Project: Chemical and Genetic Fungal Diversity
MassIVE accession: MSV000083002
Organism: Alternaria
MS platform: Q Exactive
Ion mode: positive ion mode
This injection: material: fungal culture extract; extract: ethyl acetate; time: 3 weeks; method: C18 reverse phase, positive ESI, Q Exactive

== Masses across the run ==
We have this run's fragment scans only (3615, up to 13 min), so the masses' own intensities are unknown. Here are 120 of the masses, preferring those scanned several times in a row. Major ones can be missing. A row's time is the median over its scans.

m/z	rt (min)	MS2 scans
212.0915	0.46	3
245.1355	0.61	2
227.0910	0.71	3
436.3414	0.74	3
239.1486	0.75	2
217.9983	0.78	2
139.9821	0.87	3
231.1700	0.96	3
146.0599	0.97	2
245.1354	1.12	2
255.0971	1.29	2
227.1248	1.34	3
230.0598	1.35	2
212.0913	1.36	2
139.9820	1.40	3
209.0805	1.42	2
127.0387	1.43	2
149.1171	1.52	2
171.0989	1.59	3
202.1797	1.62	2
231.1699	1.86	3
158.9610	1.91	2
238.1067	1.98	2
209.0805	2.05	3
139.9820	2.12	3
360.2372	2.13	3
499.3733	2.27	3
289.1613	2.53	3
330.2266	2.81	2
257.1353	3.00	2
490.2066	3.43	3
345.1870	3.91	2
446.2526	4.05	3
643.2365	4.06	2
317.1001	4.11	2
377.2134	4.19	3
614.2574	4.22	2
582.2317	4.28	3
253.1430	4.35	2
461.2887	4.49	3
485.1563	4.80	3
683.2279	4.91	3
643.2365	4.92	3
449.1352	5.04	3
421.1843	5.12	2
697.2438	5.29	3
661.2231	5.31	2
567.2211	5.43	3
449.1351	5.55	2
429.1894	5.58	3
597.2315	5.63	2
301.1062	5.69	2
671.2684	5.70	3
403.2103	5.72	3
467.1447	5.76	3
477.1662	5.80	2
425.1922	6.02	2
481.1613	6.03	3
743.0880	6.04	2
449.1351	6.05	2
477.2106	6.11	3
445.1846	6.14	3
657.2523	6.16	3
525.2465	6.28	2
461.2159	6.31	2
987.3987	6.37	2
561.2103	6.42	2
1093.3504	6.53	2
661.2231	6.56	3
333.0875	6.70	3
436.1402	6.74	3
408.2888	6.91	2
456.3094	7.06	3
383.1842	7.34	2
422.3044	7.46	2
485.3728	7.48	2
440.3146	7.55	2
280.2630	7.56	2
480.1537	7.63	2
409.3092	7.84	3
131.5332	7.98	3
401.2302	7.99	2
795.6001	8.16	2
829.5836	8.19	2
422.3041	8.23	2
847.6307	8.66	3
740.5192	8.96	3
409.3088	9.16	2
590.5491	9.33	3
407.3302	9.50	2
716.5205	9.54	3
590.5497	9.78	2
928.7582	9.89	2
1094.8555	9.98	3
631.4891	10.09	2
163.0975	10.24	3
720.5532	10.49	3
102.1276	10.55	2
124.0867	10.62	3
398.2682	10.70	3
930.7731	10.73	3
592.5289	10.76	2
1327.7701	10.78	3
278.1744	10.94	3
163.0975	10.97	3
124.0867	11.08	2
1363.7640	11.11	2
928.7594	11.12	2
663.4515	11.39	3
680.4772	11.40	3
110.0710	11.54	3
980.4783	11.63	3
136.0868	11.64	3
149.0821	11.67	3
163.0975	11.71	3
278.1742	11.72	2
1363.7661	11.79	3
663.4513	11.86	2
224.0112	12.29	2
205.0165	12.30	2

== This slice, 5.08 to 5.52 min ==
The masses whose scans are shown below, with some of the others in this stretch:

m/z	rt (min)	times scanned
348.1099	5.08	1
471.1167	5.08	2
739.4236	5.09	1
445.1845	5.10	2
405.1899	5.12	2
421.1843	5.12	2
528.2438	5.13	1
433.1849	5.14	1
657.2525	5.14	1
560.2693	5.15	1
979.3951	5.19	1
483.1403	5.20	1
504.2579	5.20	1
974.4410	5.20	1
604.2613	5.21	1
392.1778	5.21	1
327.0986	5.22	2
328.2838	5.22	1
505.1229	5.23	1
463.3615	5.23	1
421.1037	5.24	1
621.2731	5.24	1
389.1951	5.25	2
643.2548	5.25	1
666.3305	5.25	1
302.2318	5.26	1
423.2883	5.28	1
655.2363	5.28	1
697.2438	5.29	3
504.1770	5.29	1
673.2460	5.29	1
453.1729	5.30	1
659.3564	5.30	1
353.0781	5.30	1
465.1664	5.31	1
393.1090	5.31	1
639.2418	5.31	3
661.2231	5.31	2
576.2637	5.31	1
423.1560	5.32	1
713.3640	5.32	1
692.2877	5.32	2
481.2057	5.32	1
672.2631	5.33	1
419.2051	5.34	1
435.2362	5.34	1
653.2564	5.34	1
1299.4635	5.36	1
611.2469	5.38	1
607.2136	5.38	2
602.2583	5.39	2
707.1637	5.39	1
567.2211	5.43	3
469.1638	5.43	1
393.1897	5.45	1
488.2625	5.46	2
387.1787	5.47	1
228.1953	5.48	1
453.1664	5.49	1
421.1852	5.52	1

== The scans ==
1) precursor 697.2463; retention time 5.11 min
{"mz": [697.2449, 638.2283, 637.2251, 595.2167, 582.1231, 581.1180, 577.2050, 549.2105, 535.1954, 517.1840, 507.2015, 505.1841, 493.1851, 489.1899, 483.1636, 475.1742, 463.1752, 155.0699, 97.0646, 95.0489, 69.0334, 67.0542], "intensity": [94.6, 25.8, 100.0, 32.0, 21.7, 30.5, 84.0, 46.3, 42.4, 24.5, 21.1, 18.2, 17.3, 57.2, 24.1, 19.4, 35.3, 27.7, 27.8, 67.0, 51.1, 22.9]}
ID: Ion formula probably C34H42NaO14+. A better scan would help confirm this.
Fragment ions:
- m/z 67.0542 C5H7+
- m/z 69.0334 C4H5O+
- m/z 95.0489 C6H7O+
- m/z 97.0646 C6H9O+
- m/z 155.0699 C8H11O3+
- m/z 463.1752 C27H27O7+
- m/z 475.1742 C28H27O7+
- m/z 489.1899 C29H29O7+
- m/z 493.1851 C28H29O8+
- m/z 517.1840 C28H30NaO8+
- m/z 535.1954 C30H31O9+
- m/z 595.2167 C32H35O11+
- m/z 637.2251 C32H38NaO12+ (C2H4O2 lost)
- m/z 697.2449 C34H42NaO14+ (precursor)

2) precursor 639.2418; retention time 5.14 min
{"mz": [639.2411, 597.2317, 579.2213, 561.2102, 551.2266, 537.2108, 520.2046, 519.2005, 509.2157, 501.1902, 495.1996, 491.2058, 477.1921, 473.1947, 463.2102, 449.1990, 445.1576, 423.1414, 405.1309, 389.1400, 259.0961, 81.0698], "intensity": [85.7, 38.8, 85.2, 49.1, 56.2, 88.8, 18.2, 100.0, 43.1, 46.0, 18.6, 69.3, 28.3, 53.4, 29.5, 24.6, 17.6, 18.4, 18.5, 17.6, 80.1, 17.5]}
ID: C34H38O12, [M+H]+, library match (level 2). SMILES CC(=O)OC1(C)C(=O)C2=COC3(C=C2C(=C2C(=O)C(C)(OC(C)=O)C(=O)C4=COC5(CCCC(C)O5)CC42)C1=O)CCCC(C)O3.
Fragment ions:
- m/z 81.0698 C6H9+
- m/z 259.0961 C15H15O4+
- m/z 405.1309 C24H21O6+
- m/z 423.1414 C24H23O7+
- m/z 463.2102 C28H31O6+
- m/z 473.1947 C29H29O6+
- m/z 477.1921 C28H29O7+
- m/z 491.2058 C29H31O7+
- m/z 495.1996 C28H31O8+
- m/z 501.1902 C30H29O7+
- m/z 509.2157 C29H33O8+
- m/z 519.2005 C30H31O8+
- m/z 537.2108 C30H33O9+
- m/z 551.2266 C31H35O9+ (C3H4O3 lost)
- m/z 561.2102 C32H33O9+ (C2H6O3 lost)
- m/z 579.2213 C32H35O10+ (C2H4O2 lost)
- m/z 597.2317 C32H37O11+ (C2H2O lost)
- m/z 639.2411 C34H39O12+ (precursor)

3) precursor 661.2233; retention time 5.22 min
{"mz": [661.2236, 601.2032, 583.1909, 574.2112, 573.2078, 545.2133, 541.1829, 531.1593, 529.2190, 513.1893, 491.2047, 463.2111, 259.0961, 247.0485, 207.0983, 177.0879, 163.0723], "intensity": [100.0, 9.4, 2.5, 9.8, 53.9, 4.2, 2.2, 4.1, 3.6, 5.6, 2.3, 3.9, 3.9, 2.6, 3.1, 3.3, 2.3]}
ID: [M+Na]+ of C34H38O12, probably CC(=O)OC1(C)C(=O)C2=COC3(C=C2C(=C2C(=O)C(C)(OC(C)=O)C(=O)C4=COC5(CCCC(C)O5)CC42)C1=O)CCCC(C)O3.
Fragment ions:
- m/z 163.0723 C8H12NaO2+
- m/z 177.0879 C9H14NaO2+
- m/z 207.0983 C10H16NaO3+
- m/z 259.0961 C15H15O4+
- m/z 463.2111 C28H31O6+
- m/z 531.1593 C28H28NaO9+
- m/z 545.2133 C30H34NaO8+
- m/z 573.2078 C31H34NaO9+ (C3H4O3 lost)
- m/z 583.1909 C32H32NaO9+ (C2H6O3 lost)
- m/z 601.2032 C32H34NaO10+ (C2H4O2 lost)
- m/z 661.2236 C34H38NaO12+ (precursor)
Chance of each structure for C34H38O12 [M+Na]+:
- CC(=O)OC1(C)C(=O)C2=COC3(C=C2C(=C2C(=O)C(C)(OC(C)=O)C(=O)C4=COC5(CCCC(C)O5)CC42)C1=O)CCCC(C)O3 (0.76)
- other (0.24)

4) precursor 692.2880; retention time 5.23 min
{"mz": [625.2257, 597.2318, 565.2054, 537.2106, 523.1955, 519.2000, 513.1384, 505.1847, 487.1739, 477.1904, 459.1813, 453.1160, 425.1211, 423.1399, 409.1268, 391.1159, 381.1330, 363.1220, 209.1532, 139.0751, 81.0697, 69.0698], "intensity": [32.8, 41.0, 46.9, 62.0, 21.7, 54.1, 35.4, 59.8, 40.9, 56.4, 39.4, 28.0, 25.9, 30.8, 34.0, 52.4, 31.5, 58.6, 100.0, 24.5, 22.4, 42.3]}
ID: Ion C34H46NO14+, likely [M+NH4]+ of C34H42O14; structure open. Another ion of the same compound would help confirm this.
Fragment ions:
- m/z 69.0698 C5H9+
- m/z 81.0697 C6H9+
- m/z 139.0751 C8H11O2+
- m/z 209.1532 C13H21O2+
- m/z 363.1220 C22H19O5+
- m/z 381.1330 C22H21O6+
- m/z 409.1268 C23H21O7+
- m/z 425.1211 C23H21O8+
- m/z 565.2054 C31H33O10+
- m/z 597.2318 C32H37O11+
- m/z 625.2257 C33H37O12+

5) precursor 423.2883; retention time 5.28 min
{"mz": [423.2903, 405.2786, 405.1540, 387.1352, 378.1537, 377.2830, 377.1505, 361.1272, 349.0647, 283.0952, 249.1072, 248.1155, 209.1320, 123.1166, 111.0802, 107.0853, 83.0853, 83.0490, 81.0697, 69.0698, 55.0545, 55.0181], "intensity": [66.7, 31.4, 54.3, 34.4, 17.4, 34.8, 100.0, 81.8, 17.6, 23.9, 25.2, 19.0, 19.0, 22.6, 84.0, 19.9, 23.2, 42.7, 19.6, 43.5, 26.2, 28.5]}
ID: Ion formula probably C28H39O3+. A better scan would help confirm this.
Fragment ions:
- m/z 55.0181 C3H3O+
- m/z 55.0545 C4H7+
- m/z 69.0698 C5H9+
- m/z 81.0697 C6H9+
- m/z 83.0490 C5H7O+
- m/z 83.0853 C6H11+
- m/z 107.0853 C8H11+
- m/z 111.0802 C7H11O+
- m/z 123.1166 C9H15+
- m/z 209.1320 C16H17+
- m/z 377.2830 C27H37O+ (CH2O2 lost)
- m/z 405.2786 C28H37O2+ (H2O lost)
- m/z 423.2903 C28H39O3+ (precursor)

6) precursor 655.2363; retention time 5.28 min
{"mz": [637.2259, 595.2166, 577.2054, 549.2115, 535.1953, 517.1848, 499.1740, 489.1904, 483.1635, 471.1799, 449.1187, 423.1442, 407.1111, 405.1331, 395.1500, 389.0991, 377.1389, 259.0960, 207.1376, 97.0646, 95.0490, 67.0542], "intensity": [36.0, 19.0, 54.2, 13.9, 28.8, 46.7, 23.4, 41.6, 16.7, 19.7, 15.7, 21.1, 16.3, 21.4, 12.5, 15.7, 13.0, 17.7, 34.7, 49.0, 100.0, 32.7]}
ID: Ion C34H39O13+, likely [M+H]+ of C34H38O13; structure open.
Fragment ions:
- m/z 67.0542 C5H7+
- m/z 95.0490 C6H7O+
- m/z 97.0646 C6H9O+
- m/z 207.1376 C13H19O2+
- m/z 259.0960 C15H15O4+
- m/z 377.1389 C23H21O5+
- m/z 395.1500 C23H23O6+
- m/z 405.1331 C24H21O6+
- m/z 407.1111 C23H19O7+
- m/z 423.1442 C24H23O7+
- m/z 471.1799 C29H27O6+
- m/z 483.1635 C26H27O9+
- m/z 489.1904 C29H29O7+
- m/z 517.1848 C30H29O8+
- m/z 535.1953 C30H31O9+
- m/z 549.2115 C31H33O9+
- m/z 577.2054 C32H33O10+ (C2H6O3 lost)
- m/z 595.2166 C32H35O11+ (C2H4O2 lost)
- m/z 637.2259 C34H37O12+ (H2O lost)

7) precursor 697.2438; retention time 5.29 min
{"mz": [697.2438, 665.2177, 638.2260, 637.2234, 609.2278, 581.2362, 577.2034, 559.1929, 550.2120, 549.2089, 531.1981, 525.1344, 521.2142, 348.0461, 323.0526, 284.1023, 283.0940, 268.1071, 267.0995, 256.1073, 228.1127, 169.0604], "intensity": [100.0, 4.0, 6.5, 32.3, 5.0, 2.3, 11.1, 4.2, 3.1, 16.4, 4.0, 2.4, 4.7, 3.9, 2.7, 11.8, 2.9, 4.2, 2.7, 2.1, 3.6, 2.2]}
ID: Comes out with scan 4, and together they fit one molecule, C34H42O14, as [M+NH4]+ there and [M+Na]+ here. That would make the ion C34H42NaO14+.
Fragment ions:
- m/z 228.1127 C13H17NaO2+•
- m/z 267.0995 C15H16NaO3+
- m/z 268.1071 C15H17NaO3+•
- m/z 283.0940 C15H16NaO4+
- m/z 284.1023 C15H17NaO4+•
- m/z 323.0526 C16H12NaO6+
- m/z 521.2142 C28H34NaO8+
- m/z 525.1344 C25H26NaO11+
- m/z 609.2278 C31H38NaO11+ (C3H4O3 lost)
- m/z 637.2234 C32H38NaO12+ (C2H4O2 lost)
- m/z 665.2177 C33H38NaO13+ (CH4O lost)
- m/z 697.2438 C34H42NaO14+ (precursor)

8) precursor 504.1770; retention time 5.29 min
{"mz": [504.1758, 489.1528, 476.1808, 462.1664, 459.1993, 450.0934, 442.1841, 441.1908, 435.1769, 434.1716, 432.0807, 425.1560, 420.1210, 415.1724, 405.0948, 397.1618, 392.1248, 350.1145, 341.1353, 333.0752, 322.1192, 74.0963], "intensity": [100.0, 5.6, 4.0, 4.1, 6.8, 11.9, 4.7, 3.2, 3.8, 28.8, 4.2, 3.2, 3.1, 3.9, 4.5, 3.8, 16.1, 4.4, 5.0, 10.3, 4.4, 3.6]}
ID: Neutral losses: CO to 476.1808, C2H2O to 462.1664. Low-mass fragments fit 74.0963 C4H12N+.

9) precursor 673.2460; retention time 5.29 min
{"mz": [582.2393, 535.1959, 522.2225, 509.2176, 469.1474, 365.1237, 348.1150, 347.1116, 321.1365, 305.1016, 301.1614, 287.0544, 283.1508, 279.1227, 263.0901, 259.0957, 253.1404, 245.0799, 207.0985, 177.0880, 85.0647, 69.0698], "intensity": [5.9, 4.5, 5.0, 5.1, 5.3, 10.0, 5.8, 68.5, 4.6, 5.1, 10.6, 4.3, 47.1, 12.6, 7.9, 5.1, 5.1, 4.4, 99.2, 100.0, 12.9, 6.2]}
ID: Low-mass fragments fit 85.0647 C5H9O+, 69.0698 C5H9+. Ranked ion formulas (unconfirmed): C32H42NaO14+ 0.29.

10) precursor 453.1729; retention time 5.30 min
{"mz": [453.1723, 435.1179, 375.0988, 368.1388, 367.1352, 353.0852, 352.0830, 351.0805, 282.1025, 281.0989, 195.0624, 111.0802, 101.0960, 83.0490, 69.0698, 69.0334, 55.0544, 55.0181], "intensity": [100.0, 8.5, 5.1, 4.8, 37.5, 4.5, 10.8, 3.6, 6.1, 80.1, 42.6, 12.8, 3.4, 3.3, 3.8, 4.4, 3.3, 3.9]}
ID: Ion C20H30NaO10+, likely [M+Na]+ of C20H30O10; structure open.
Fragment ions:
- m/z 55.0181 C3H3O+
- m/z 55.0544 C4H7+
- m/z 69.0334 C4H5O+
- m/z 69.0698 C5H9+
- m/z 83.0490 C5H7O+
- m/z 101.0960 C6H13O+
- m/z 111.0802 C7H11O+
- m/z 195.0624 C8H12NaO4+
- m/z 281.0989 C12H18NaO6+
- m/z 367.1352 C16H24NaO8+ (C4H6O2 lost)
- m/z 453.1723 C20H30NaO10+ (precursor)
Chance of each structure for C20H30O10 [M+Na]+:
- CC1CC(=O)OC(C)CC(=O)OC(C)CC(=O)OC(C)CC(=O)OC(C)CC(=O)O1 (0.51)
- CCC1OC(=O)C(CC)OC(=O)C(CC)OC(=O)C(CC)OC(=O)C(CC)OC1=O (0.04)
- other (0.45)

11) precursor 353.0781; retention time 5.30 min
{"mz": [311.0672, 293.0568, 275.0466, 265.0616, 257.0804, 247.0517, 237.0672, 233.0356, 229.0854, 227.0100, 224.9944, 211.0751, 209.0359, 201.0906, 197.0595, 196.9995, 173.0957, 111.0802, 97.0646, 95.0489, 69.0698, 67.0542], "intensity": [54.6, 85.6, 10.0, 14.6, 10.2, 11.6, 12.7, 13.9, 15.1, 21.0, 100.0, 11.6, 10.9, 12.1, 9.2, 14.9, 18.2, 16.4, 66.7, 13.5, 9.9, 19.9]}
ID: Ion formula probably C17H18ClO6+.
Fragment ions:
- m/z 67.0542 C5H7+
- m/z 69.0698 C5H9+
- m/z 95.0489 C6H7O+
- m/z 97.0646 C6H9O+
- m/z 111.0802 C7H11O+
- m/z 173.0957 C12H13O+
- m/z 196.9995 C9H6ClO3+
- m/z 197.0595 C13H9O2+
- m/z 201.0906 C13H13O2+
- m/z 209.0359 C11H10ClO2+
- m/z 211.0751 C14H11O2+
- m/z 224.9944 C10H6ClO4+
- m/z 227.0100 C10H8ClO4+
- m/z 229.0854 C14H13O3+
- m/z 233.0356 C13H10ClO2+
- m/z 237.0672 C13H14ClO2+
- m/z 247.0517 C14H12ClO2+
- m/z 257.0804 C15H13O4+ (C2H5ClO2 lost)
- m/z 265.0616 C14H14ClO3+ (C3H4O3 lost)
- m/z 275.0466 C15H12ClO3+ (C2H6O3 lost)
- m/z 293.0568 C15H14ClO4+ (C2H4O2 lost)
- m/z 311.0672 C15H16ClO5+ (C2H2O lost)

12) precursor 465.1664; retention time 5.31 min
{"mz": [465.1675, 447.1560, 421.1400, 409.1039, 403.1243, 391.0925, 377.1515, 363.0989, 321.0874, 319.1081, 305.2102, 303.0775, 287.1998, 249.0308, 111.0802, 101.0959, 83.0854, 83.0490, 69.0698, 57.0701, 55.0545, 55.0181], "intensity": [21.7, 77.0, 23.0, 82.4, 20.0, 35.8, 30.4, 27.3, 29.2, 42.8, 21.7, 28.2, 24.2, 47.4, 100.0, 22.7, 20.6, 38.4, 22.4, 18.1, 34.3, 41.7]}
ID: Ion C24H30ClO7+, likely [M+H]+ of C24H29ClO7; structure open.
Fragment ions:
- m/z 55.0181 C3H3O+
- m/z 55.0545 C4H7+
- m/z 57.0701 C4H9+
- m/z 69.0698 C5H9+
- m/z 83.0490 C5H7O+
- m/z 83.0854 C6H11+
- m/z 101.0959 C6H13O+
- m/z 111.0802 C7H11O+
- m/z 249.0308 C13H10ClO3+
- m/z 287.1998 C19H27O2+
- m/z 303.0775 C17H16ClO3+
- m/z 319.1081 C18H20ClO3+
- m/z 321.0874 C17H18ClO4+
- m/z 363.0989 C19H20ClO5+
- m/z 377.1515 C21H26ClO4+ (C3H4O3 lost)
- m/z 391.0925 C20H20ClO6+ (C4H10O lost)
- m/z 409.1039 C20H22ClO7+ (C4H8 lost)
- m/z 421.1400 C22H26ClO6+ (C2H4O lost)
- m/z 447.1560 C24H28ClO6+ (H2O lost)
- m/z 465.1675 C24H30ClO7+ (precursor)

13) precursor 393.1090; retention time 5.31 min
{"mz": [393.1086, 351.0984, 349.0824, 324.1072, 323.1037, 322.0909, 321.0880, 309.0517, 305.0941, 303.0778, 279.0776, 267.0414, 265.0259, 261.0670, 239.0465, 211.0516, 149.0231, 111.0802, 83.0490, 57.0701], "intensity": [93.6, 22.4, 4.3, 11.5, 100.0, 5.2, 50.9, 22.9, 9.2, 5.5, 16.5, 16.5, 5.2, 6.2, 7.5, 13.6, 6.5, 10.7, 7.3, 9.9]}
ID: Neutral losses: C2H2O to 351.0984. Low-mass fragments fit 111.0802 C7H11O+, 83.0490 C5H7O+, 57.0701 C4H9+.

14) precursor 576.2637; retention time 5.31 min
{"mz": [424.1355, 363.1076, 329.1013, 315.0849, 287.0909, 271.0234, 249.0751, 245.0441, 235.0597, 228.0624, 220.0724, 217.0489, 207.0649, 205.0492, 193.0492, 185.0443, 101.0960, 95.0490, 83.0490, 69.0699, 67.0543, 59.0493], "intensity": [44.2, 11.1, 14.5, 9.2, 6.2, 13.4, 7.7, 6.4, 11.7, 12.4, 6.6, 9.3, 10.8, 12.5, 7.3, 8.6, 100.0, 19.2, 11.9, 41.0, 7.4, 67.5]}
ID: Low-mass fragments fit 101.0960 C6H13O+, 95.0490 C6H7O+, 83.0490 C5H7O+, 69.0699 C5H9+, 67.0543 C5H7+, 59.0493 C3H7O+.

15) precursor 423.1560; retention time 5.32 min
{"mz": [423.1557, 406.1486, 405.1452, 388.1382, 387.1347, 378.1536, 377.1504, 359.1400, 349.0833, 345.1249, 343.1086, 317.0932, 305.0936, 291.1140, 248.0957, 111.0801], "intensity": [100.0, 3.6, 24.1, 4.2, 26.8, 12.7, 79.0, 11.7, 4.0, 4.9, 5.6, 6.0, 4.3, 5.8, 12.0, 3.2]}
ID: Ion C22H28ClO6+, likely [M+H]+ of C22H27ClO6; structure open.
Fragment ions:
- m/z 111.0801 C7H11O+
- m/z 248.0957 C15H17ClO+•
- m/z 291.1140 C17H20ClO2+
- m/z 305.0936 C17H18ClO3+
- m/z 317.0932 C18H18ClO3+
- m/z 343.1086 C20H20ClO3+
- m/z 345.1249 C20H22ClO3+ (C2H6O3 lost)
- m/z 349.0833 C18H18ClO5+ (C4H10O lost)
- m/z 359.1400 C21H24ClO3+ (CH2O2 + H2O lost)
- m/z 377.1504 C21H26ClO4+ (CH2O2 lost)
- m/z 387.1347 C22H24ClO4+ (2 H2O lost)
- m/z 405.1452 C22H26ClO5+ (H2O lost)
- m/z 423.1557 C22H28ClO6+ (precursor)

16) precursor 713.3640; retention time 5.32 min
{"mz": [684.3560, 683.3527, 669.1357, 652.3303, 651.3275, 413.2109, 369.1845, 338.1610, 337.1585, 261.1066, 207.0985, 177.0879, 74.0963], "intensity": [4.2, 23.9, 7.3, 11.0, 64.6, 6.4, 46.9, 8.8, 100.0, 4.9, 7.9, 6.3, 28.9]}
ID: Neutral losses: CH2O to 683.3527. Low-mass fragments fit 74.0963 C4H12N+.

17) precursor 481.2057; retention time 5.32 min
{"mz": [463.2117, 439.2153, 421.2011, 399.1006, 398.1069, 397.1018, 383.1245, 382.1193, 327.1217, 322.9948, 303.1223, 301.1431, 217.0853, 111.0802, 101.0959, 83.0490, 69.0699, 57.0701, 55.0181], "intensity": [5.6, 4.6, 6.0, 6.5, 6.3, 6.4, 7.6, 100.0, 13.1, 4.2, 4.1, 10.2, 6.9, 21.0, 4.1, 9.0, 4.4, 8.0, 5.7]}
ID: Ion formula probably C24H33O10+. Another ion of the same compound would help confirm this. Much of the strong signal is not assigned to this ion.

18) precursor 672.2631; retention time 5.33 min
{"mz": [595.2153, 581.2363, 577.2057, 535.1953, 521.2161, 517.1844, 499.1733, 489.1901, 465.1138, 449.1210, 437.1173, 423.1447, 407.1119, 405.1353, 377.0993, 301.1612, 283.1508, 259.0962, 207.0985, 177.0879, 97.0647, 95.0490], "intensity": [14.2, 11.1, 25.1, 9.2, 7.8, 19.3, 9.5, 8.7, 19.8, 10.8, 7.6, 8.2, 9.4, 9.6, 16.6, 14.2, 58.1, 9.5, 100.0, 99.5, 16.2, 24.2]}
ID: Elutes with scan 6, and the two masses fit one molecule, C34H38O13, as [M+H]+ there and [M+NH4]+ here. That would make the ion C34H42NO13+.

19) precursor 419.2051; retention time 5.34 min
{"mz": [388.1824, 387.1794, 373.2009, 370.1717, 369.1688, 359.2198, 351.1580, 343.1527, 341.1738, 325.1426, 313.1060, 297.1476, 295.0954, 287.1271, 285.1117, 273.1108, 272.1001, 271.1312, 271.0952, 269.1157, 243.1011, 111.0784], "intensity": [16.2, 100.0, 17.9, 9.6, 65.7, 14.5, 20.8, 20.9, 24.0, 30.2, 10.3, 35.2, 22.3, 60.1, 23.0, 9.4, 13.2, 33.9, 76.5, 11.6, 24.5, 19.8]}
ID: Ion C23H31O7+, likely [M+H]+ of C23H30O7; structure open.
Fragment ions:
- m/z 243.1011 C15H15O3+
- m/z 269.1157 C17H17O3+
- m/z 271.0952 C16H15O4+
- m/z 271.1312 C17H19O3+
- m/z 273.1108 C16H17O4+
- m/z 285.1117 C17H17O4+
- m/z 287.1271 C17H19O4+
- m/z 297.1476 C19H21O3+
- m/z 325.1426 C20H21O4+
- m/z 341.1738 C21H25O4+ (C2H6O3 lost)
- m/z 343.1527 C20H23O5+ (C3H8O2 lost)
- m/z 351.1580 C22H23O4+
- m/z 369.1688 C22H25O5+
- m/z 373.2009 C22H29O5+ (CH2O2 lost)
- m/z 387.1794 C22H27O6+ (CH4O lost)

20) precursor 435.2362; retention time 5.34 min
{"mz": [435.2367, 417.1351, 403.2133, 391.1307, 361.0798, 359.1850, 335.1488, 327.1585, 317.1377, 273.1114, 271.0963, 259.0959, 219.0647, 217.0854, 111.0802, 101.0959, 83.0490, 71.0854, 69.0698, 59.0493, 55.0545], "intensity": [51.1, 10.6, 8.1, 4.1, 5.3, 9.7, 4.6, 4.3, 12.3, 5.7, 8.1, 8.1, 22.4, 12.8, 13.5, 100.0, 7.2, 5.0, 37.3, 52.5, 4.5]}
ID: Ranked ion formulas (unconfirmed): C24H35O7+ 0.56. The first would be C24H34O7 as [M+H]+. If C24H35O7+: peaks explained: 359.1850 C21H27O5+, 335.1488 C18H23O6+, 317.1377 C18H21O5+, 273.1114 C16H17O4+, 259.0959 C15H15O4+, 219.0647 C12H11O4+, 217.0854 C13H13O3+, 111.0802 C7H11O+, 101.0959 C6H13O+, 83.0490 C5H7O+, 71.0854 C5H11+, 69.0698 C5H9+, 59.0493 C3H7O+, 55.0545 C4H7+.

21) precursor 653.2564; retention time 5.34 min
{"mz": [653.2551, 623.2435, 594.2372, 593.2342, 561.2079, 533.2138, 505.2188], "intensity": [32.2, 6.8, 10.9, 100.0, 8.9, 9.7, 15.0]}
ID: Ion C33H42NaO12+, likely [M+Na]+ of C33H42O12; structure open.
Fragment ions:
- m/z 505.2188 C28H34NaO7+
- m/z 561.2079 C30H34NaO9+ (C3H8O3 lost)
- m/z 593.2342 C31H38NaO10+ (C2H4O2 lost)
- m/z 623.2435 C32H40NaO11+ (CH2O lost)
- m/z 653.2551 C33H42NaO12+ (precursor)

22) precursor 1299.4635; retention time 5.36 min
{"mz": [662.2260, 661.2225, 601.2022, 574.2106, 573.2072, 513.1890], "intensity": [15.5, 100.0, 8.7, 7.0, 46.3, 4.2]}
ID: Ion formula probably C68H76NaO24+. Another ion of the same compound would help confirm this. Much of the strong signal is not assigned to this ion.

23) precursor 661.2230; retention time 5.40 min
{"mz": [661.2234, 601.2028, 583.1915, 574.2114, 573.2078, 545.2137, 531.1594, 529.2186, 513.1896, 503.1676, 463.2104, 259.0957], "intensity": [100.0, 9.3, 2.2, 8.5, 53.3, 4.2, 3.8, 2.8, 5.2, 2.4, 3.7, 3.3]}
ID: [M+Na]+ of C34H38O12, probably CC(=O)OC1(C)C(=O)C2=COC3(C=C2C(=C2C(=O)C(C)(OC(C)=O)C(=O)C4=COC5(CCCC(C)O5)CC42)C1=O)CCCC(C)O3.
Fragment ions:
- m/z 259.0957 C15H15O4+
- m/z 463.2104 C28H31O6+
- m/z 529.2186 C30H34NaO7+
- m/z 531.1594 C28H28NaO9+
- m/z 573.2078 C31H34NaO9+ (C3H4O3 lost)
- m/z 583.1915 C32H32NaO9+ (C2H6O3 lost)
- m/z 601.2028 C32H34NaO10+ (C2H4O2 lost)
- m/z 661.2234 C34H38NaO12+ (precursor)
Chance of each structure for C34H38O12 [M+Na]+:
- CC(=O)OC1(C)C(=O)C2=COC3(C=C2C(=C2C(=O)C(C)(OC(C)=O)C(=O)C4=COC5(CCCC(C)O5)CC42)C1=O)CCCC(C)O3 (0.77)
- other (0.23)

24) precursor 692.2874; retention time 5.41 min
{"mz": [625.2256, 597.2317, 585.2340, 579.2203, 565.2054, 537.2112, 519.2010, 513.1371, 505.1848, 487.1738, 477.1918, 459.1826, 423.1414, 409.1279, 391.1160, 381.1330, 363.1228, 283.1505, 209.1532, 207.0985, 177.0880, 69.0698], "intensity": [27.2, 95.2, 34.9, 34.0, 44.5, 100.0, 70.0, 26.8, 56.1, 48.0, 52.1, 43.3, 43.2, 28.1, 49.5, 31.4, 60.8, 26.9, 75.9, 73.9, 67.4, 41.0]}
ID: Ion formula probably C34H46NO14+. Another ion of the same compound would help confirm this.

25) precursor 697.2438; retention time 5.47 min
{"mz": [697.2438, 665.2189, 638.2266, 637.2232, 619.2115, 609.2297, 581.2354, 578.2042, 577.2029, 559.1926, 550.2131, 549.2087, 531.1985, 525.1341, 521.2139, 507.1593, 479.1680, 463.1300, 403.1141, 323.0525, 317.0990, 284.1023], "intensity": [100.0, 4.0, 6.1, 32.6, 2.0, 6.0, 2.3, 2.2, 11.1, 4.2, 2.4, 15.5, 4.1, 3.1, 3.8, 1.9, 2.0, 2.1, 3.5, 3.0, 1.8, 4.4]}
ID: This mass peaks at the same time as that of scan 4, and the two masses fit one molecule, C34H42O14, as [M+NH4]+ there and [M+Na]+ here. So this ion is probably C34H42NaO14+.
Fragment ions:
- m/z 284.1023 C15H17NaO4+•
- m/z 317.0990 C15H18NaO6+
- m/z 323.0525 C16H12NaO6+
- m/z 403.1141 C22H20NaO6+
- m/z 507.1593 C26H28NaO9+
- m/z 521.2139 C28H34NaO8+
- m/z 525.1341 C25H26NaO11+
- m/z 577.2029 C30H34NaO10+
- m/z 619.2115 C32H36NaO11+ (C2H6O3 lost)
- m/z 637.2232 C32H38NaO12+ (C2H4O2 lost)
- m/z 665.2189 C33H38NaO13+ (CH4O lost)
- m/z 697.2438 C34H42NaO14+ (precursor)

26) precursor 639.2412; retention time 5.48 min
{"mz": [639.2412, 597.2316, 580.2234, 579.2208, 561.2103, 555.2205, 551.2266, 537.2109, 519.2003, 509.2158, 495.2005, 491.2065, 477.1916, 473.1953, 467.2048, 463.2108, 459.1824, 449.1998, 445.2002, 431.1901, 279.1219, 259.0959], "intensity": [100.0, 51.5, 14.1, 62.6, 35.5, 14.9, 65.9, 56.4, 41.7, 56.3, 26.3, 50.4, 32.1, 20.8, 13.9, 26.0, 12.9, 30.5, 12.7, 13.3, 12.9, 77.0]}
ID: C34H38O12, [M+H]+: CC(=O)OC1(C)C(=O)C2=COC3(C=C2C(=C2C(=O)C(C)(OC(C)=O)C(=O)C4=COC5(CCCC(C)O5)CC42)C1=O)CCCC(C)O3 or an isomer (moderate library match).
Fragment ions:
- m/z 259.0959 C15H15O4+
- m/z 431.1901 C20H31O10+
- m/z 463.2108 C28H31O6+
- m/z 467.2048 C27H31O7+
- m/z 473.1953 C29H29O6+
- m/z 477.1916 C28H29O7+
- m/z 491.2065 C29H31O7+
- m/z 495.2005 C28H31O8+
- m/z 509.2158 C29H33O8+
- m/z 519.2003 C30H31O8+
- m/z 537.2109 C30H33O9+
- m/z 551.2266 C31H35O9+ (C3H4O3 lost)
- m/z 555.2205 C30H35O10+ (C4H4O2 lost)
- m/z 561.2103 C32H33O9+ (C2H6O3 lost)
- m/z 579.2208 C32H35O10+ (C2H4O2 lost)
- m/z 597.2316 C32H37O11+ (C2H2O lost)
- m/z 639.2412 C34H39O12+ (precursor)

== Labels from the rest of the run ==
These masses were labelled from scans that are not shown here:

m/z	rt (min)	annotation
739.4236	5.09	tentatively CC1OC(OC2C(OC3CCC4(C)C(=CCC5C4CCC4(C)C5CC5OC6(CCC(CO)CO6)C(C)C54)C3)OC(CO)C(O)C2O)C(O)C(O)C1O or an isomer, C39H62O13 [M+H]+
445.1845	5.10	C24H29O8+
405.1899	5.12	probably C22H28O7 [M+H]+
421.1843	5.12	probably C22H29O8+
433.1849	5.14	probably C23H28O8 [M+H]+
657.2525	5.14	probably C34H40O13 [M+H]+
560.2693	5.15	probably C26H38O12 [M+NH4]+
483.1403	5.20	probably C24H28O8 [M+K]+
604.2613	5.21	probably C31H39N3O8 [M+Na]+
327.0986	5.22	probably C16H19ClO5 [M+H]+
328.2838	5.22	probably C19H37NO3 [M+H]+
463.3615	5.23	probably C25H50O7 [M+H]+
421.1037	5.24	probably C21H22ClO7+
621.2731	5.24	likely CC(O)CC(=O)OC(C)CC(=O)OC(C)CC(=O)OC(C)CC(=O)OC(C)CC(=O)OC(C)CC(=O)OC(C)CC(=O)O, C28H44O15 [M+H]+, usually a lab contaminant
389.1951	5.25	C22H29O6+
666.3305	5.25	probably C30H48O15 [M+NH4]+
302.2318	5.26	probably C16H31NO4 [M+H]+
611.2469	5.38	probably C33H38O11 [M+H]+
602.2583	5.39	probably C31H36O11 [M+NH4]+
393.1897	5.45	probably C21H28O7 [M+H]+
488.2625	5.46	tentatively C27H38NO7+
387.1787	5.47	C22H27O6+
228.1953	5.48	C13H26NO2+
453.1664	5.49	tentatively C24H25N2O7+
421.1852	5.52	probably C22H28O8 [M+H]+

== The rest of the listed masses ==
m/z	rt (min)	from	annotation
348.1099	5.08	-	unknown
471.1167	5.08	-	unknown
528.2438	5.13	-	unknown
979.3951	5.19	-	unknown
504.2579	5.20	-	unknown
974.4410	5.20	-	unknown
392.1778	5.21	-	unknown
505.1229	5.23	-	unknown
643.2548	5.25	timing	probably [M+Na]+ of the molecule that gives 621.2731 (C28H44O15), usually a lab contaminant
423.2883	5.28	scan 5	tentatively C28H39O3+
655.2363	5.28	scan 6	probably C34H38O13 [M+H]+
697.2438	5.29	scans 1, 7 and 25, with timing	probably [M+Na]+ of the molecule that gives 692.2877 (C34H42O14)
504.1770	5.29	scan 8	unknown
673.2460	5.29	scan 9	unknown
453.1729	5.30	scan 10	probably C20H30O10 [M+Na]+
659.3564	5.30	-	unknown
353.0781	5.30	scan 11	tentatively C17H18ClO6+
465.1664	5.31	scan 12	probably C24H29ClO7 [M+H]+
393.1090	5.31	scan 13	unknown
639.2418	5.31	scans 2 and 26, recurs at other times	putatively CC(=O)OC1(C)C(=O)C2=COC3(C=C2C(=C2C(=O)C(C)(OC(C)=O)C(=O)C4=COC5(CCCC(C)O5)CC42)C1=O)CCCC(C)O3, C34H38O12 [M+H]+ (perhaps background, or a peak's tail)
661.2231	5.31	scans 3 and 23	likely CC(=O)OC1(C)C(=O)C2=COC3(C=C2C(=C2C(=O)C(C)(OC(C)=O)C(=O)C4=COC5(CCCC(C)O5)CC42)C1=O)CCCC(C)O3, C34H38O12 [M+Na]+
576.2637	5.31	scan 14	unknown
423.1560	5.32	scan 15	probably C22H27ClO6 [M+H]+
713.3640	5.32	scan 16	unknown
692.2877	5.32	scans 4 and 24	probably C34H42O14 [M+NH4]+
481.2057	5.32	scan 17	tentatively C24H33O10+ (the spectrum may be mixed)
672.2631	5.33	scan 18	tentatively C34H42NO13+ (the spectrum may be mixed)
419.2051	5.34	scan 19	probably C23H30O7 [M+H]+
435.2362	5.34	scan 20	unknown
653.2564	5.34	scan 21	probably C33H42O12 [M+Na]+
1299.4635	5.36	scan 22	tentatively C68H76NaO24+ (the spectrum may be mixed)
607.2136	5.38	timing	probably [M+Na]+ of the molecule that gives 602.2583 (C31H36O11)
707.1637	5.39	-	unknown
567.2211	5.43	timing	probably [M+H-H2O]+ of the molecule that gives 602.2583 (C31H36O11)
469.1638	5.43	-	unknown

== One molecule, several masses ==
- At 5.24 min, 2 masses probably come from one molecule, likely CC(O)CC(=O)OC(C)CC(=O)OC(C)CC(=O)OC(C)CC(=O)OC(C)CC(=O)OC(C)CC(=O)OC(C)CC(=O)O (C28H44O15), usually a lab contaminant: 621.2731 [M+H]+ and 643.2548 [M+Na]+.
- At 5.32 min, 2 masses probably come from one molecule, C34H42O14: 692.2877 [M+NH4]+ and 697.2438 [M+Na]+.
- At 5.39 min, 3 masses probably come from one molecule, C31H36O11: 602.2583 [M+NH4]+, 607.2136 [M+Na]+ and 567.2211 [M+H-H2O]+.